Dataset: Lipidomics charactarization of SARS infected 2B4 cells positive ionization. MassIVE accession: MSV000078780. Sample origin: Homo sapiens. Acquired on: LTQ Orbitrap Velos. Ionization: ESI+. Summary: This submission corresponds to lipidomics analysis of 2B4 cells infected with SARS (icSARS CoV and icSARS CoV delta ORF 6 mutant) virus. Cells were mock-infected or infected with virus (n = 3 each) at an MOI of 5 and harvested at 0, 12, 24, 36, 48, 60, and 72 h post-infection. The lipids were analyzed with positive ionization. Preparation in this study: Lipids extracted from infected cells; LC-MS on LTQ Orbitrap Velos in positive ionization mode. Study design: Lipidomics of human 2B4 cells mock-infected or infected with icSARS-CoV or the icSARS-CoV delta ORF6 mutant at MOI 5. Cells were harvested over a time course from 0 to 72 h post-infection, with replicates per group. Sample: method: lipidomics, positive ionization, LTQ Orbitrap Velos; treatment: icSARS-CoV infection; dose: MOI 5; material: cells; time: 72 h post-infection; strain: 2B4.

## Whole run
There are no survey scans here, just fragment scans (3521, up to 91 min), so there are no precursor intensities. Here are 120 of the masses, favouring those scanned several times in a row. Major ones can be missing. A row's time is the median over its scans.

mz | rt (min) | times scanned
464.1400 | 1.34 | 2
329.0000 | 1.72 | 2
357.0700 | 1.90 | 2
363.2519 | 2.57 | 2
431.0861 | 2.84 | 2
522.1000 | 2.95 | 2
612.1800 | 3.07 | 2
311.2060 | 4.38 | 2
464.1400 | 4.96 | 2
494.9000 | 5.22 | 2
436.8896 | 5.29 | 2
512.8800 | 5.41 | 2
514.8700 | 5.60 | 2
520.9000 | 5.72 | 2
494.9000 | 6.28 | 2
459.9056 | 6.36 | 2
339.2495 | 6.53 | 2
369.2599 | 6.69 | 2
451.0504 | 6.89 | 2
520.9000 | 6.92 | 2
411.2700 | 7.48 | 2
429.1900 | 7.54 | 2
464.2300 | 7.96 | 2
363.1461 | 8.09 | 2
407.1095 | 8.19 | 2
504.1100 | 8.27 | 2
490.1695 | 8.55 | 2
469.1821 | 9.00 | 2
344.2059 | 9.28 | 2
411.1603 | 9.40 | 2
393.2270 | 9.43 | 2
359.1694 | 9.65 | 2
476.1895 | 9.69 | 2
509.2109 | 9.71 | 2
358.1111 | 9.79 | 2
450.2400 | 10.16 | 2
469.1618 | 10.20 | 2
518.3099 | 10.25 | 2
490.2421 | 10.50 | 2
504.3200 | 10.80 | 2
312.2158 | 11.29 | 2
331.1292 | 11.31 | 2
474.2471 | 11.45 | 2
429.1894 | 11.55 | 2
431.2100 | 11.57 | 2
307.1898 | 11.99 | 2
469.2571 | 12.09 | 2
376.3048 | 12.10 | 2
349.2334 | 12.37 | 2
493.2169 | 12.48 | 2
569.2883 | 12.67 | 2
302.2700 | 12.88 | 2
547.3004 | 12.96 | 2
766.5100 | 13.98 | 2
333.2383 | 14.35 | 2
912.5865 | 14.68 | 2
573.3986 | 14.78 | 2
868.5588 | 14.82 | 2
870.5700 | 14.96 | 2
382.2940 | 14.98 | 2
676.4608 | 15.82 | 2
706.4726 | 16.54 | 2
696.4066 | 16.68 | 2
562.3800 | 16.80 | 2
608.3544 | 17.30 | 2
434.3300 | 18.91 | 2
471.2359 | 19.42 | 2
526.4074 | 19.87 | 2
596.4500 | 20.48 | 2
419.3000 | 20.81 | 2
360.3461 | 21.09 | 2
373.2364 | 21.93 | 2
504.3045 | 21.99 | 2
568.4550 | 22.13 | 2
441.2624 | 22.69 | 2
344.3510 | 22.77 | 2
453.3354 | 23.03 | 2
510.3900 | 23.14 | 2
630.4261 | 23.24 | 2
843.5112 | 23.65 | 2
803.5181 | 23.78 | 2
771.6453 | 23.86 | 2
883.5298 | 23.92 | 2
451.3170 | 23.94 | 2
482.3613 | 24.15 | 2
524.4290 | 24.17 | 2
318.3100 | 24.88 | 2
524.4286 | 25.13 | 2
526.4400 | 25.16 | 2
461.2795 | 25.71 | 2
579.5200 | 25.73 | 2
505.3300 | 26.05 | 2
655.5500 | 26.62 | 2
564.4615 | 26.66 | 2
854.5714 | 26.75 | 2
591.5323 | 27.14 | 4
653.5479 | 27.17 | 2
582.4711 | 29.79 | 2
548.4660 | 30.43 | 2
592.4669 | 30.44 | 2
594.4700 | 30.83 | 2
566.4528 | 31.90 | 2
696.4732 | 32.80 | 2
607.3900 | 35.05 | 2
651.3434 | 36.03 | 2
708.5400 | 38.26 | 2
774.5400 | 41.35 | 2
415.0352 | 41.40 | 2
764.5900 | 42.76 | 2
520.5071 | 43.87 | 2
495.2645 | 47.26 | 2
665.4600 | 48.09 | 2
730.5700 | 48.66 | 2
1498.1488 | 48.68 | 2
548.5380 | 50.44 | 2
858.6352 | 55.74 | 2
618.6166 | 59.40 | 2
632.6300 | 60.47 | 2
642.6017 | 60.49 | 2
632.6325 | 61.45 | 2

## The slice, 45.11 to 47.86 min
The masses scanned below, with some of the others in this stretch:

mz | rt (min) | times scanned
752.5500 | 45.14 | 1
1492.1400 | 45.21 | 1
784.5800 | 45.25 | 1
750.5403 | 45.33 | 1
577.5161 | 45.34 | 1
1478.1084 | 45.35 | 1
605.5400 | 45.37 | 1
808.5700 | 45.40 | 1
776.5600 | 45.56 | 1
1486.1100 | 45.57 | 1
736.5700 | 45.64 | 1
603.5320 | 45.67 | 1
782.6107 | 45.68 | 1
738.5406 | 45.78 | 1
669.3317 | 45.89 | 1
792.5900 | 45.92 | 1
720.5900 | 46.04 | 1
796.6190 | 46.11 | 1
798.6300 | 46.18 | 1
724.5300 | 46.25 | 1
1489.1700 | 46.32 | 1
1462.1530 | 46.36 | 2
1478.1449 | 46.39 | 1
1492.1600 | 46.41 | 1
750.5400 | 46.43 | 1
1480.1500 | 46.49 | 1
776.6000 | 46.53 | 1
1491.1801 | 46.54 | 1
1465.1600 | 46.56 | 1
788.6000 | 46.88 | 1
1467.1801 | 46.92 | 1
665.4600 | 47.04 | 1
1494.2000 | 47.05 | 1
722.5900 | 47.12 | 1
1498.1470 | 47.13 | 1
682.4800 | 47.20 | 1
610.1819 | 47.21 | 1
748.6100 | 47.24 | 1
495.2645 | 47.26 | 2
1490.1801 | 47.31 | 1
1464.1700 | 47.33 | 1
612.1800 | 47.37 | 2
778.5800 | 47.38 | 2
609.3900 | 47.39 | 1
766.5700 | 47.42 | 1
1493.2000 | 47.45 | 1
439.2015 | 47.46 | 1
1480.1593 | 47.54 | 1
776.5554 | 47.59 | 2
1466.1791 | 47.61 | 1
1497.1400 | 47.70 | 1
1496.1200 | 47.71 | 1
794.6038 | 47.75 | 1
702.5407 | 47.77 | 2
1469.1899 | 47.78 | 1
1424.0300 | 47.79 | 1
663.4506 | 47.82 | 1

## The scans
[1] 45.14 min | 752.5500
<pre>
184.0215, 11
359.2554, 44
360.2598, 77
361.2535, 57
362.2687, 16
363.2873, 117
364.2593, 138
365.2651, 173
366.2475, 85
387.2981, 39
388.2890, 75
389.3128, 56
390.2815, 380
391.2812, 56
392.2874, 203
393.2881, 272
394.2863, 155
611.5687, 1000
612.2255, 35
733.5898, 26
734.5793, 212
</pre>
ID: Tentative composition C43H77NO7P+. What was isolated is the M+2 isotope of that ion.

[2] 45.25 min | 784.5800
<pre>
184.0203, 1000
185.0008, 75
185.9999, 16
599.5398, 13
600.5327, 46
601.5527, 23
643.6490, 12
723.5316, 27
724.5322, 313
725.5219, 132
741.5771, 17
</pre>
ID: Tentative composition C44H83NO8P+. A better scan would help confirm this.

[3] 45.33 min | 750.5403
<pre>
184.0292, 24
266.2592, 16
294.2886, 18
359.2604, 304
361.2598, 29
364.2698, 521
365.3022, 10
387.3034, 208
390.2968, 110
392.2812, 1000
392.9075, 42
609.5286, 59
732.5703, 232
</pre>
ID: Tentative composition C43H77NO7P+. A better scan would help confirm this.
Assigned peaks: 359.2604 = C26H33N+•

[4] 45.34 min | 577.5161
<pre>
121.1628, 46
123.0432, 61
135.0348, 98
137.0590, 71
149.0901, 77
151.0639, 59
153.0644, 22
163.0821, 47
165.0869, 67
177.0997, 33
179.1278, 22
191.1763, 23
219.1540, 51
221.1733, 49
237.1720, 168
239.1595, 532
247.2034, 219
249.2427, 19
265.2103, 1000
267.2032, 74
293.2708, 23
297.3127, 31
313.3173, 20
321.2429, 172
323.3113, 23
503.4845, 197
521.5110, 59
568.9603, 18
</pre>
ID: Tentative composition C37H69O4+. A better scan would help confirm this.

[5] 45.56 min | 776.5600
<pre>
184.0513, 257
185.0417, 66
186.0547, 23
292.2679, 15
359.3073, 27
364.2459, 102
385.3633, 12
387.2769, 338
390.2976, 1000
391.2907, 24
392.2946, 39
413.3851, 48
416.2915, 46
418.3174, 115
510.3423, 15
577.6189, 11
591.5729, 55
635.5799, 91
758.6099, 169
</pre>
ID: Tentative composition C45H79NO7P+. A better scan would help confirm this.

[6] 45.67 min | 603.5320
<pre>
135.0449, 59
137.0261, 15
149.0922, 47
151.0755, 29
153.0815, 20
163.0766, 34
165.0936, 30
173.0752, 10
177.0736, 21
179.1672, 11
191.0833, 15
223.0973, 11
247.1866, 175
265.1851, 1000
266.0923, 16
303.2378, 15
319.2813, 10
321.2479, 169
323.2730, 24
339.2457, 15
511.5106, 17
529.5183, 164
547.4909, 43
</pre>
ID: Tentative composition C39H71O4+. A better scan would help confirm this. Some main peaks are unassigned, so the spectrum may be mixed.

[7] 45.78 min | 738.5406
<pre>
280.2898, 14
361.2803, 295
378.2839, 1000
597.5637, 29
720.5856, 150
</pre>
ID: Tentative composition C42H77NO7P+.

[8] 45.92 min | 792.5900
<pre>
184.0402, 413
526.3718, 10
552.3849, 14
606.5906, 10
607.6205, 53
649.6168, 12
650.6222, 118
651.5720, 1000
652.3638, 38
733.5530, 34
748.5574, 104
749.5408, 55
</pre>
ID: Tentative composition C46H83NO7P+.
Assigned peaks: 650.6222 = C45H80NO+ | 651.5720 = C44H75O3+

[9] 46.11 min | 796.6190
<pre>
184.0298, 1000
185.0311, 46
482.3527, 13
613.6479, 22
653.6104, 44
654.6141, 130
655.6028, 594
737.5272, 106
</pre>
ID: Tentative composition C46H87NO7P+. A better scan would help confirm this.
Assigned peaks: 655.6028 = C44H79O3+

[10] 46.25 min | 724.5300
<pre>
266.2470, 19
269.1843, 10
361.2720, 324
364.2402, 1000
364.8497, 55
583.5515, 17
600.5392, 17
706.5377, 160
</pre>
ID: Tentative composition C41H75NO7P+. A better scan would help confirm this.
Assigned peaks: 361.2720 = C23H37O3+

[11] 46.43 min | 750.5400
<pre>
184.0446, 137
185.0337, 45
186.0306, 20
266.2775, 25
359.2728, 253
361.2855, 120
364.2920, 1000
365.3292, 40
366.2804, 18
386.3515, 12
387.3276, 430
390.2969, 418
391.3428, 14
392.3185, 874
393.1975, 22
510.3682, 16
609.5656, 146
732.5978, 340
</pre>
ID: Tentative composition C43H77NO7P+.

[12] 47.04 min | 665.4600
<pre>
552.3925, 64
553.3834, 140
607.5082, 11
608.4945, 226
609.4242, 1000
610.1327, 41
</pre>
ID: [M+H]+ of C42H63O4P; best candidate, uncertain: Tris(2,4-di-tert-butylphenyl)phosphate, CC(C)(C)c1ccc(OP(=O)(Oc2ccc(C(C)(C)C)cc2C(C)(C)C)Oc2ccc(C(C)(C)C)cc2C(C)(C)C)c(C(C)(C)C)c1. What was isolated is the M+2 isotope of that ion.

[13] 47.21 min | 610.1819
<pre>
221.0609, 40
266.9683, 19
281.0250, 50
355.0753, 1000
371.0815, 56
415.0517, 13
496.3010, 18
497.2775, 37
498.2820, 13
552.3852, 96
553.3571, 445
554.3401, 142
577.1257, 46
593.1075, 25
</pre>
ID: Reads as siloxane background ion. A better scan would help confirm this.

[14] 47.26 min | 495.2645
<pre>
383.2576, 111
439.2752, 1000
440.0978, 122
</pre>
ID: C30H40O4P+; most likely C30H39O4P as [M+H]+. No structure assigned. Likely class: Organic phosphoric acids and derivatives. A better scan would help confirm this.
Possible structures for C30H39O4P [M+H]+ (probability): tris(4-tert-butylphenyl) phosphate, CC(C)(C)c1ccc(OP(=O)(Oc2ccc(C(C)(C)C)cc2)Oc2ccc(C(C)(C)C)cc2)cc1 48% | Tris(tert-butylphenyl) phosphate, CC(C)(C)c1ccccc1OP(=O)(Oc1ccccc1C(C)(C)C)Oc1ccccc1C(C)(C)C 8% | tris[4-(2-methylpropyl)phenyl] phosphate, CC(C)Cc1ccc(OP(=O)(Oc2ccc(CC(C)C)cc2)Oc2ccc(CC(C)C)cc2)cc1 5% | not listed 39%

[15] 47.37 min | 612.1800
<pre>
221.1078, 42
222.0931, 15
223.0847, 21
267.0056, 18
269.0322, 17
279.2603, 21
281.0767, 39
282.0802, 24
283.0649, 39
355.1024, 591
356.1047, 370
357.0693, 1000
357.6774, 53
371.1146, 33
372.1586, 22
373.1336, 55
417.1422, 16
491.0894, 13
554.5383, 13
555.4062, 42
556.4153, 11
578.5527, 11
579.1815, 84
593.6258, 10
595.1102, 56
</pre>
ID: Reads as siloxane background ion. A better scan would help confirm this.

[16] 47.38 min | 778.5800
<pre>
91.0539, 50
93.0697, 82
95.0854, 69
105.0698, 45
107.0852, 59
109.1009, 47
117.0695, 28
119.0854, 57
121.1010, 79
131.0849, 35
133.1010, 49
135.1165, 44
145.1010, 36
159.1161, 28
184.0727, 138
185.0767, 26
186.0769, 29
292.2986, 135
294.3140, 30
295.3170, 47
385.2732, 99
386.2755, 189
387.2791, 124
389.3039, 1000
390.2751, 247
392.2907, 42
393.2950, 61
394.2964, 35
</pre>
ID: Fragments with one fitting formula: 121.1010 C9H13+, 119.0854 C9H11+, 107.0852 C8H11+, 95.0854 C7H11+, 93.0697 C7H9+.

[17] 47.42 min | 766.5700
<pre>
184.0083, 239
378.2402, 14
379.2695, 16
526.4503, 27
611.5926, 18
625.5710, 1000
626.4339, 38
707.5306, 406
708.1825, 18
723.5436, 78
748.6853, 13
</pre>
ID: Tentative composition C44H81NO7P+. A better scan would help confirm this.

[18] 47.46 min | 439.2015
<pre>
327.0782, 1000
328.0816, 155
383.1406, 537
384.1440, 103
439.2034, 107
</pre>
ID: C26H32O4P+; most likely C26H31O4P as [M+H]+. No structure assigned.
Assigned peaks: 327.0782 = C18H16O4P+ | 383.1406 = C22H24O4P+ | 439.2034 = C26H32O4P+ (precursor)

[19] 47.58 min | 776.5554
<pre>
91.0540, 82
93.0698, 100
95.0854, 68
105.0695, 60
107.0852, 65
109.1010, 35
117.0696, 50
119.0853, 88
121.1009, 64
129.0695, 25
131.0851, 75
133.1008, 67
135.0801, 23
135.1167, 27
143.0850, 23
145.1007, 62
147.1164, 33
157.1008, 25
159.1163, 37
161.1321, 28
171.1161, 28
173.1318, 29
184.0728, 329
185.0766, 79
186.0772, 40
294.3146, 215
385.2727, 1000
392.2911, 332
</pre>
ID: Ion formula C45H79NO7P+; adduct and structure open.
Assigned peaks: 91.0540 = C7H7+ | 93.0698 = C7H9+ | 95.0854 = C7H11+ | 105.0695 = C8H9+ | 107.0852 = C8H11+ | 117.0696 = C9H9+ | 119.0853 = C9H11+ | 121.1009 = C9H13+ | 131.0851 = C10H11+ | 133.1008 = C10H13+ | 145.1007 = C11H13+ | 184.0728 = C5H15NO4P+ | 294.3146 = C20H40N+ | 392.2911 = C20H43NO4P+

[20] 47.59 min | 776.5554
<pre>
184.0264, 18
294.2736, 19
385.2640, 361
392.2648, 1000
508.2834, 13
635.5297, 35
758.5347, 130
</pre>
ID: Ion formula C45H79NO7P+; adduct and structure open. A better scan would help confirm this.

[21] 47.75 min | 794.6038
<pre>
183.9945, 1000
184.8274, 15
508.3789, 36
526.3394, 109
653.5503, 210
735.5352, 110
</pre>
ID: A weak lead: PC 38:3, C46H86NO8P, [M+H-H2O]+. A better scan would help confirm this.
Assigned peaks: 526.3394 = C29H51O6P+•

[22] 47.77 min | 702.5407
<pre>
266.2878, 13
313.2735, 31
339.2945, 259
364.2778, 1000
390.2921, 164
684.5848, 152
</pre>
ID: Tentative composition C39H77NO7P+. A better scan would help confirm this.

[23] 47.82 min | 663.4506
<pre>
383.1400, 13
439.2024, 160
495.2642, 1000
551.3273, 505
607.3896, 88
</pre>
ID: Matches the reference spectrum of Tris(2,4-di-tert-butylphenyl)phosphate. Formula C42H63O4P, ion [M+H]+, structure CC(C)(C)c1ccc(OP(=O)(Oc2ccc(C(C)(C)C)cc2C(C)(C)C)Oc2ccc(C(C)(C)C)cc2C(C)(C)C)c(C(C)(C)C)c1.
Assigned peaks: 383.1400 = C22H24O4P+ | 439.2024 = C26H32O4P+ | 495.2642 = C30H40O4P+ | 551.3273 = C34H48O4P+ | 607.3896 = C38H56O4P+

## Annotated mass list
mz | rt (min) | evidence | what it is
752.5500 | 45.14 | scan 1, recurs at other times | perhaps an isotope peak of C43H77NO7P+ (perhaps background, or a peak's tail)
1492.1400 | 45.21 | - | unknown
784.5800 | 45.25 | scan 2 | tentatively C44H83NO8P+
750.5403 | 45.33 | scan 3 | tentatively C43H77NO7P+
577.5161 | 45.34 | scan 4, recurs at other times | tentatively C37H69O4+ (perhaps background, or a peak's tail)
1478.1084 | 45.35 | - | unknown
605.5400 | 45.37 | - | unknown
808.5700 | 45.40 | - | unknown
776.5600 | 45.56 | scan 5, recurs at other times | tentatively C45H79NO7P+ (perhaps background, or a peak's tail)
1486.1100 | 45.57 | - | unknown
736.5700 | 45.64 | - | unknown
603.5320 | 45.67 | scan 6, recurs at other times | tentatively C39H71O4+ (the spectrum may be mixed) (perhaps background, or a peak's tail)
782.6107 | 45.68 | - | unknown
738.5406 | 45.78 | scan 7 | tentatively C42H77NO7P+
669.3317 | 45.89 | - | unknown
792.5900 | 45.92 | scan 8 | tentatively C46H83NO7P+
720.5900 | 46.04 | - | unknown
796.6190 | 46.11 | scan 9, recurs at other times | tentatively C46H87NO7P+ (perhaps background, or a peak's tail)
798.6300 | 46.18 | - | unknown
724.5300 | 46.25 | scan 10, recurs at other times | tentatively C41H75NO7P+ (perhaps background, or a peak's tail)
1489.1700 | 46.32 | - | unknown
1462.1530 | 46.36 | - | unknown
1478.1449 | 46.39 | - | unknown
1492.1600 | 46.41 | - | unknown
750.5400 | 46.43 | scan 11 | tentatively C43H77NO7P+
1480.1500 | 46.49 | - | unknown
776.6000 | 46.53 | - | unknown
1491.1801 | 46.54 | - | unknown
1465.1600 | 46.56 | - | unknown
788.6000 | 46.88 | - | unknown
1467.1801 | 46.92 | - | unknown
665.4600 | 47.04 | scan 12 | perhaps an isotope peak of C42H64O4P+
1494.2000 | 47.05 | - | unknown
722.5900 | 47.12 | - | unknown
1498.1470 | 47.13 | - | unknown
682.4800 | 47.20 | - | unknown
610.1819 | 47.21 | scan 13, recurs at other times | probably a siloxane background ion (perhaps background, or a peak's tail)
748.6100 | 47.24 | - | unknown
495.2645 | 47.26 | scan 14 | probably C30H39O4P [M+H]+
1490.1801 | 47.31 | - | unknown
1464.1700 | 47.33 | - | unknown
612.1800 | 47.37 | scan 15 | probably a siloxane background ion
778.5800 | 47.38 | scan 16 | unknown
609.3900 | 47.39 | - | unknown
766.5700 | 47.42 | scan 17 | tentatively C44H81NO7P+
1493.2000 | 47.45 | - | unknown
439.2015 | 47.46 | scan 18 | probably C26H31O4P [M+H]+
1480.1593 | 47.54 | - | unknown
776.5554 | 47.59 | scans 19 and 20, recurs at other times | C45H79NO7P+ (perhaps background, or a peak's tail)
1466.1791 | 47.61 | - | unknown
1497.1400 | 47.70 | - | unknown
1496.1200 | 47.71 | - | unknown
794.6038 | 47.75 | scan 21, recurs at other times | tentatively PC 38:3, C46H86NO8P [M+H-H2O]+ (perhaps background, or a peak's tail)
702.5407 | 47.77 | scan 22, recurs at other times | tentatively C39H77NO7P+ (perhaps background, or a peak's tail)
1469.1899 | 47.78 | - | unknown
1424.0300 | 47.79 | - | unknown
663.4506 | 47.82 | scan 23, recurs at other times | putatively Tris(2,4-di-tert-butylphenyl)phosphate, C42H63O4P [M+H]+, usually a lab contaminant (perhaps background, or a peak's tail)